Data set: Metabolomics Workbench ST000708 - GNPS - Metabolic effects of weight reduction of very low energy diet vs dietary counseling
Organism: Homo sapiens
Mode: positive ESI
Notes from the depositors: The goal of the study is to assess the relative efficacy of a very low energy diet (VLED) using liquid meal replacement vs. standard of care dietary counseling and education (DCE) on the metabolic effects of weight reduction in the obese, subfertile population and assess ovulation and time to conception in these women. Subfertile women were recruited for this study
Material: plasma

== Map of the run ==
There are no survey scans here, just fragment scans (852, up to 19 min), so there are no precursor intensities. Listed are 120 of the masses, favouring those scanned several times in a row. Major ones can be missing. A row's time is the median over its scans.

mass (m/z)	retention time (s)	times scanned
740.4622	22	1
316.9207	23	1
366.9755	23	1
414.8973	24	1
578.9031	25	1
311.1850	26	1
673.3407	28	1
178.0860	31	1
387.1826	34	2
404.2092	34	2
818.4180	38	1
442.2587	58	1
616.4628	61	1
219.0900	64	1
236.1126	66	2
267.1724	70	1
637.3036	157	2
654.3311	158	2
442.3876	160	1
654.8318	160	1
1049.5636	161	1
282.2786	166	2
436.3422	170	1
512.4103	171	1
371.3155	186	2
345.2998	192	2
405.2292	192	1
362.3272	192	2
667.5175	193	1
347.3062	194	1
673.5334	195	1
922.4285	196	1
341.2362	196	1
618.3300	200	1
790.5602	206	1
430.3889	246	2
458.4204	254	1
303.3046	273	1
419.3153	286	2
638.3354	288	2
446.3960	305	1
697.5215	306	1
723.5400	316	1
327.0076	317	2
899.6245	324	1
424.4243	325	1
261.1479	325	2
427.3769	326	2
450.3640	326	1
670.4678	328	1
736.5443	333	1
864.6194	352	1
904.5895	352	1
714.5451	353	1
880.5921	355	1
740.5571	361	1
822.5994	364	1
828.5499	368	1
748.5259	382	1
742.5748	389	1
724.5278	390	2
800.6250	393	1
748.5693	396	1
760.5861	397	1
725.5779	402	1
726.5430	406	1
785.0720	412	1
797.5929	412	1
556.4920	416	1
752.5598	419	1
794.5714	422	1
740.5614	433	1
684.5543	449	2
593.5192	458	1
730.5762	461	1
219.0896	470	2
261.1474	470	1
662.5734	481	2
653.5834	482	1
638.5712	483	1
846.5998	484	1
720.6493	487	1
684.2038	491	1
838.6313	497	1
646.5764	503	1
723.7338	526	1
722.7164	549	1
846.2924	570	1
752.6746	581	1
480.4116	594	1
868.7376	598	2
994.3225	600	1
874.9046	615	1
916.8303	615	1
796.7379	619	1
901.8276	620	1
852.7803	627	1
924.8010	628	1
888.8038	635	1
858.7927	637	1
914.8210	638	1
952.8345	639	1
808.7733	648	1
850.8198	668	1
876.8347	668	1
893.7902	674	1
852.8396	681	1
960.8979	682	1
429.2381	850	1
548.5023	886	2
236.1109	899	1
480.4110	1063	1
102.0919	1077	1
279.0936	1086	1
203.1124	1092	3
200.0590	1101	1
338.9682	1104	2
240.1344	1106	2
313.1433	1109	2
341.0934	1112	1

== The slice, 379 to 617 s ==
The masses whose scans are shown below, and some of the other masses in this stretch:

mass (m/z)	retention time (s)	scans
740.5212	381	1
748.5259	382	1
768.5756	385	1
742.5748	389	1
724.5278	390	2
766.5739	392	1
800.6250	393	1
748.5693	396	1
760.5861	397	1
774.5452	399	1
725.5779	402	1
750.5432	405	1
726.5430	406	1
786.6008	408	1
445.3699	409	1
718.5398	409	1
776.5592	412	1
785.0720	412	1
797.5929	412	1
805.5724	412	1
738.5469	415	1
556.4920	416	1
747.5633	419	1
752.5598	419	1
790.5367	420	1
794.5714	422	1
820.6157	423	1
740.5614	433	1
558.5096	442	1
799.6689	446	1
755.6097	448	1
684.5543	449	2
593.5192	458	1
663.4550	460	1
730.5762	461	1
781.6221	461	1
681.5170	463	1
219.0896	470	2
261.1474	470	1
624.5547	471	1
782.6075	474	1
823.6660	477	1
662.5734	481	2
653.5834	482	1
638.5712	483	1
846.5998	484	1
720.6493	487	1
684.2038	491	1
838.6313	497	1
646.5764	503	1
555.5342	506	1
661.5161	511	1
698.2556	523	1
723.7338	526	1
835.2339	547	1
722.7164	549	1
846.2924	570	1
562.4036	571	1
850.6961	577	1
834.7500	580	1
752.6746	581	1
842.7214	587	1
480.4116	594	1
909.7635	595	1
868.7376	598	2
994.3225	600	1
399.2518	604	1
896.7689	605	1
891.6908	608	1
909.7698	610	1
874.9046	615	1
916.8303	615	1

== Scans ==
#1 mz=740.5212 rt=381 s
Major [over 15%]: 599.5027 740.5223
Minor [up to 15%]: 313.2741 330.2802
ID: The ion is C41H75NO8P+. Class: Glycerophospholipids.
Annotated peaks: 313.2741 C19H37O3+; 599.5027 C39H67O4+; 740.5223 C41H75NO8P+ (precursor)

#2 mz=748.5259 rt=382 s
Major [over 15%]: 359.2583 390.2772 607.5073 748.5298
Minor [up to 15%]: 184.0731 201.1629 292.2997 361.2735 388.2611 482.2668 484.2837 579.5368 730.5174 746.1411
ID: The ion is C43H75NO7P+. Class: Glycerophospholipids.
Annotated peaks: 184.0731 C5H15NO4P+; 292.2997 C20H38N+; 359.2583 C23H35O3+; 361.2735 C23H37O3+; 482.2668 C25H41NO6P+; 607.5073 C41H67O3+; 730.5174 C43H73NO6P+ (H2O lost); 748.5298 C43H75NO7P+ (precursor)

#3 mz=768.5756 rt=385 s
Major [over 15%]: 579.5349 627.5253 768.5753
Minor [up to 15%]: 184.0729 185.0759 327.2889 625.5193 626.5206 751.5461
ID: Level 3: PG 34:0 | C40H79O10P | [M+NH4]+.
Annotated peaks: 579.5349 C37H71O4+; 751.5461 C40H80O10P+ (NH3 lost); 768.5753 C40H83NO10P+ (precursor)

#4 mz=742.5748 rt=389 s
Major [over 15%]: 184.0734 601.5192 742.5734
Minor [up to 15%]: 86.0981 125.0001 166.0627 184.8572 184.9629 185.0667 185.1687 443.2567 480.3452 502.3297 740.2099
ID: ether phosphatidylcholine; PC O-34:3; C42H80NO7P; [M+H]+.
Annotated peaks: 125.0001 C2H6O4P+; 184.0734 C5H15NO4P+; 480.3452 C24H51NO6P+; 502.3297 C26H49NO6P+; 601.5192 C39H69O4+; 742.5734 C42H81NO7P+ (precursor)

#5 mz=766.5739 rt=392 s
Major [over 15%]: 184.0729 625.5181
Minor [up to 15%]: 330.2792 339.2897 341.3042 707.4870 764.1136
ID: The ion is C44H81NO7P+. Class: Glycerophospholipids.
Annotated peaks: 184.0729 C5H15NO4P+; 339.2897 C21H39O3+

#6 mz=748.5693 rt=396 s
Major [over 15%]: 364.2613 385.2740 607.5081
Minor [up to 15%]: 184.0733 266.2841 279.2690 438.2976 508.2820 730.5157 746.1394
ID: Ranked ion formulas (unconfirmed): C51H74NO3+, score 0.09. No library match.

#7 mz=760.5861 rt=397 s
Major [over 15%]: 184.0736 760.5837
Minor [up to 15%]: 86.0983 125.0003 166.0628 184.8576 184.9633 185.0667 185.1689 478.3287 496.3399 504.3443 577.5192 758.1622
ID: Lipid: PC 34:1 (C42H82NO8P, [M+H]+).
Annotated peaks: 125.0003 C2H6O4P+; 184.0736 C5H15NO4P+; 496.3399 C24H51NO7P+; 760.5837 C42H83NO8P+ (precursor)

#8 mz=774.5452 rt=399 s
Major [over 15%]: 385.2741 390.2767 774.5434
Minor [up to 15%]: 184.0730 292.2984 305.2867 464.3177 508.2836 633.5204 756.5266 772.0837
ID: Likely formula C45H76NO7P ([M+H]+, ion C45H77NO7P+). Class: Glycerophospholipids.
Annotated peaks: 385.2741 C25H37O3+; 508.2836 C27H43NO6P+; 774.5434 C45H77NO7P+ (precursor)

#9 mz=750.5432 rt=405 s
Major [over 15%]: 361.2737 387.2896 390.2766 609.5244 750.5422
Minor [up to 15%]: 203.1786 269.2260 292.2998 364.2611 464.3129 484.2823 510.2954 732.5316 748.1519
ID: Likely formula C43H76NO7P ([M+H]+, ion C43H77NO7P+). Class: Glycerophospholipids.
Annotated peaks: 203.1786 C15H23+; 269.2260 C20H29+; 292.2998 C20H38N+; 361.2737 C23H37O3+; 387.2896 C25H39O3+; 484.2823 C25H43NO6P+; 609.5244 C41H69O3+; 732.5316 C43H75NO6P+ (H2O lost); 750.5422 C43H77NO7P+ (precursor)

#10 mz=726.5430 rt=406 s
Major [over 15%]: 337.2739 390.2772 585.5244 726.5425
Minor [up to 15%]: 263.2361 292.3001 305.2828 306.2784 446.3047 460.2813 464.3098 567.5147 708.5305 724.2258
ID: Lipid PE O-36:4 (C41H76NO7P, [M+H]+); chains and positions are not fixed.
Annotated peaks: 292.3001 C20H38N+; 337.2739 C21H37O3+; 460.2813 C23H43NO6P+; 585.5244 C39H69O3+; 708.5305 C41H75NO6P+ (H2O lost); 726.5425 C41H77NO7P+ (precursor)

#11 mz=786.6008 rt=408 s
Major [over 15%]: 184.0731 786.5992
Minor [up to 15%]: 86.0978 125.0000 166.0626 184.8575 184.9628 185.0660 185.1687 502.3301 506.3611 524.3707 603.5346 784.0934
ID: Level 3: PC 36:2 | C44H84NO8P | [M+H]+.
Annotated peaks: 125.0000 C2H6O4P+; 184.0731 C5H15NO4P+; 524.3707 C26H55NO7P+; 786.5992 C44H85NO8P+ (precursor)

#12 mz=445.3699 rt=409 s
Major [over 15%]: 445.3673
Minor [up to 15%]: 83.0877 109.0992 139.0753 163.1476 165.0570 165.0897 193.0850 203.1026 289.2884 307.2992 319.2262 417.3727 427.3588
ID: The ion is C29H49O3+.
Annotated peaks: 139.0753 C8H11O2+; 163.1476 C12H19+; 165.0897 C10H13O2+; 193.0850 C11H13O3+; 289.2884 C21H37+; 307.2992 C21H39O+; 319.2262 C20H31O3+; 417.3727 C28H49O2+ (CO lost); 427.3588 C29H47O2+ (H2O lost); 445.3673 C29H49O3+ (precursor)

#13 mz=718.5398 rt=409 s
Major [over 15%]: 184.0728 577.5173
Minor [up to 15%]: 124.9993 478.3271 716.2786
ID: The ion is C39H77NO8P+. Class: Glycerophospholipids.
Annotated peaks: 184.0728 C5H15NO4P+; 577.5173 C37H69O4+

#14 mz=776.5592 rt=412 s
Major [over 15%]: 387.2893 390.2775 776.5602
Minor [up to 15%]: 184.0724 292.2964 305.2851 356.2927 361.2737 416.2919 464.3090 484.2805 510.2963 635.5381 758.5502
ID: The ion is C45H79NO7P+. Class: Glycerophospholipids.
Annotated peaks: 184.0724 C5H15NO4P+; 361.2737 C23H37O3+; 387.2893 C25H39O3+; 510.2963 C27H45NO6P+; 635.5381 C43H71O3+; 758.5502 C45H77NO6P+ (H2O lost); 776.5602 C45H79NO7P+ (precursor)

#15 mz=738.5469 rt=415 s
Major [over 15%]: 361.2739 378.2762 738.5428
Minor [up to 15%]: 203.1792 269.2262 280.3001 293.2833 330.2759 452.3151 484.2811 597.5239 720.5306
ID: Likely formula C42H76NO7P ([M+H]+, ion C42H77NO7P+). Class: Glycerophospholipids.
Annotated peaks: 203.1792 C15H23+; 280.3001 C19H38N+; 293.2833 C20H37O+; 361.2739 C23H37O3+; 484.2811 C25H43NO6P+; 597.5239 C40H69O3+; 720.5306 C42H75NO6P+ (H2O lost); 738.5428 C42H77NO7P+ (precursor)

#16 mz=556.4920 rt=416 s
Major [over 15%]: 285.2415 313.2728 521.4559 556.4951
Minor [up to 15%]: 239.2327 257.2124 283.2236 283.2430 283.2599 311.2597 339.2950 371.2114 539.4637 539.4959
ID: Likely formula C33H62O5 ([M+NH4]+, ion C33H66NO5+). Class: Glycerolipids.
Annotated peaks: 257.2124 C15H29O3+; 285.2415 C17H33O3+; 311.2597 C19H35O3+; 313.2728 C19H37O3+; 521.4559 C33H61O4+ (H2O + NH3 lost); 539.4637 C33H63O5+ (NH3 lost); 556.4951 C33H66NO5+ (precursor)

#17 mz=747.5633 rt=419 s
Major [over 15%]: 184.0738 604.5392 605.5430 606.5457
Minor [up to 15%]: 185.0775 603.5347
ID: Precursor loses C2H8NO4P to 606.5457. Ranked ion formulas (unconfirmed): C40H80N2O8P+, score 0.27. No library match.

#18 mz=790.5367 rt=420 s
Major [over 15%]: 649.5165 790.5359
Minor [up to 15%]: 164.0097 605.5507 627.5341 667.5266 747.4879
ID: Probably PE 38:4, C43H78NO8P, as [M+Na]+. Another ion of the same compound would help confirm this.
Annotated peaks: 747.4879 C41H73NaO8P+ (C2H5N lost); 790.5359 C43H78NNaO8P+ (precursor)

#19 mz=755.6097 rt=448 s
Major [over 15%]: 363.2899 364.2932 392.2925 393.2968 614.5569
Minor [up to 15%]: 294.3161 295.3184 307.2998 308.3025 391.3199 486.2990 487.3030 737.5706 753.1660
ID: Ranked ion formulas (unconfirmed): C43H84N2O6P+, score 0.08. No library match.

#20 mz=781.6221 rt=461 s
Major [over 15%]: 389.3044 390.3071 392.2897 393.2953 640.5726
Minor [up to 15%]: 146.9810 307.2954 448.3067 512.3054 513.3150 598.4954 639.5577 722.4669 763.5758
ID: Best ion formula, uncertain: C43H87N2NaO6P+. A better scan would help confirm this.

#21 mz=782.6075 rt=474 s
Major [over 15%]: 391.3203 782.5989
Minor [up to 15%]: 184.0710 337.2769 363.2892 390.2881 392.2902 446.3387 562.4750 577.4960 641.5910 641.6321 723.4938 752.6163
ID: Precursor loses C2H8NO4P to 641.5910. No formula scored well. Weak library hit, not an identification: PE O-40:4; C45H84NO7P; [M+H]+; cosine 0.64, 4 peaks. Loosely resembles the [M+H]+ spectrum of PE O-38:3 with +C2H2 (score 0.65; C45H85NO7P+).

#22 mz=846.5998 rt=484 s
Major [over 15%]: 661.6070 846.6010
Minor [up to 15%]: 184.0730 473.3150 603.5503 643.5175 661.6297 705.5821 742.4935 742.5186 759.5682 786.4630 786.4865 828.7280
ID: Best ion formula, uncertain: C49H85NO8P+. Class: Glycerophospholipids.
Annotated peaks: 184.0730 C5H15NO4P+; 473.3150 C29H46O3P+; 661.6297 C47H81O+; 705.5821 C47H77O4+; 742.4935 C44H71O7P+•; 742.5186 C44H73NO6P+; 759.5682 C46H80O6P+ (C3H5NO2 lost); 846.6010 C49H85NO8P+ (precursor)

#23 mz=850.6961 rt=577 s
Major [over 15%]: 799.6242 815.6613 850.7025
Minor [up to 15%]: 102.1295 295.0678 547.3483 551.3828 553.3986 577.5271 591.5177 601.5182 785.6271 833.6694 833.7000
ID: Precursor loses NH3 to 833.6694, H2O + NH3 to 815.6613. No formula scored well. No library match.

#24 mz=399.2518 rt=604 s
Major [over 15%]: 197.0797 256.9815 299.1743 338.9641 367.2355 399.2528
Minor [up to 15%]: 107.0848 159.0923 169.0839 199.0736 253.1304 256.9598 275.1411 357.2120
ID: Best ion formula, uncertain: C18H40O7P+. A better scan would help confirm this.

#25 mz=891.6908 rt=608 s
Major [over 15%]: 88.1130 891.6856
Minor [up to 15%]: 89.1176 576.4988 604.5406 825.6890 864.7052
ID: Best ion formula, uncertain: C55H96KO6+. Another ion of the same compound would help confirm this.

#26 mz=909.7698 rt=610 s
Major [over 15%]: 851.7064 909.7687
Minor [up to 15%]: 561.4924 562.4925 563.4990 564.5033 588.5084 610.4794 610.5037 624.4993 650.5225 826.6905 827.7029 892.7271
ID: Best ion formula, uncertain: C58H102NO6+. Class: Glycerolipids. The selected precursor is its M+1 isotope peak.

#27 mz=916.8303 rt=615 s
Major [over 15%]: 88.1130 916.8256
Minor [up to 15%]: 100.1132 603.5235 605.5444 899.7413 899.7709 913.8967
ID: The ion is C58H110NO6+. Class: Glycerolipids. A better scan would help confirm this.

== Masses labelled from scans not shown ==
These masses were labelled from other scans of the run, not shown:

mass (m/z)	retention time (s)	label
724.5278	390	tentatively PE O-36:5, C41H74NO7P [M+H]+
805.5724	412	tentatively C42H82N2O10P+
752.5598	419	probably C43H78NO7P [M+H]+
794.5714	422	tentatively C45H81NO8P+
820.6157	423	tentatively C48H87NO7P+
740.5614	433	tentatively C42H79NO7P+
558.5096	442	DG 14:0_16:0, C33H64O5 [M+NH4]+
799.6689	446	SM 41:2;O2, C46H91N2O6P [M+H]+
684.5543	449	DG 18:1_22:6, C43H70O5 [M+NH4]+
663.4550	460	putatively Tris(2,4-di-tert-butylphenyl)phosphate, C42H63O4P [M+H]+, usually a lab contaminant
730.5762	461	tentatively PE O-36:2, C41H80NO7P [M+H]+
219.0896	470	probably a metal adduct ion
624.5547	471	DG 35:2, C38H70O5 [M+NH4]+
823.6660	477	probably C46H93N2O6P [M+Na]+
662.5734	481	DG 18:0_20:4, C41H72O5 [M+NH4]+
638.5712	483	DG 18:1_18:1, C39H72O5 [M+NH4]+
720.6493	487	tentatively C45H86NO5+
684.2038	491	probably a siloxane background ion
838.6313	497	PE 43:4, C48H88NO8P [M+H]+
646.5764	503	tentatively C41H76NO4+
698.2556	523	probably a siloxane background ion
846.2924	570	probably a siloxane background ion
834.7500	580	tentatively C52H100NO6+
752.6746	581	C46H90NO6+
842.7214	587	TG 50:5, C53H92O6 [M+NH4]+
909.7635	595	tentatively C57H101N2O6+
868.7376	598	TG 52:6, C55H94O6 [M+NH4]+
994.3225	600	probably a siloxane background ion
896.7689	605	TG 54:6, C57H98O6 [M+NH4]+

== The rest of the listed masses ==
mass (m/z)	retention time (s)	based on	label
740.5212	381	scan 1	C41H75NO8P+
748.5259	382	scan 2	C43H75NO7P+
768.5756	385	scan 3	PG 34:0 or its isomer BMP, C40H79O10P [M+NH4]+
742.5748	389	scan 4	PC O-34:3, C42H80NO7P [M+H]+
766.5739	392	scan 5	C44H81NO7P+
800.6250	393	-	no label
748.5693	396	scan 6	no label
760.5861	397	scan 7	PC 34:1, C42H82NO8P [M+H]+
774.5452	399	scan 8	probably C45H76NO7P [M+H]+
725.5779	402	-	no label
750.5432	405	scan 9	probably C43H76NO7P [M+H]+
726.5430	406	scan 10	PE O-36:4, C41H76NO7P [M+H]+
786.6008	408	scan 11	PC 36:2, C44H84NO8P [M+H]+
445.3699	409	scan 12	C29H49O3+
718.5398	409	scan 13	C39H77NO8P+
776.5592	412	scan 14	C45H79NO7P+
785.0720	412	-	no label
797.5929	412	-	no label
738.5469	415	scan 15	probably C42H76NO7P [M+H]+
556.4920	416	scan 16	probably C33H62O5 [M+NH4]+
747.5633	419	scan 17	no label
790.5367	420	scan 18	likely PE 38:4, C43H78NO8P [M+Na]+
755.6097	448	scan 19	no label
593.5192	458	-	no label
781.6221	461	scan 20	tentatively C43H87N2NaO6P+
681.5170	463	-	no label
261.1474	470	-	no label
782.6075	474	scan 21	no label
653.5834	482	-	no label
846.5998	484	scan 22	tentatively C49H85NO8P+
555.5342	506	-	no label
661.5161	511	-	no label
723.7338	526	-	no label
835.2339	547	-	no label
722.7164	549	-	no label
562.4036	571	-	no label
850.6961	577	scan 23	no label
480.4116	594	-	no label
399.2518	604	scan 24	tentatively C18H40O7P+
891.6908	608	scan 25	tentatively C55H96KO6+
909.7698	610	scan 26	perhaps an isotope peak of C58H102NO6+
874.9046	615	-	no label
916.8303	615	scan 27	probably C58H110NO6+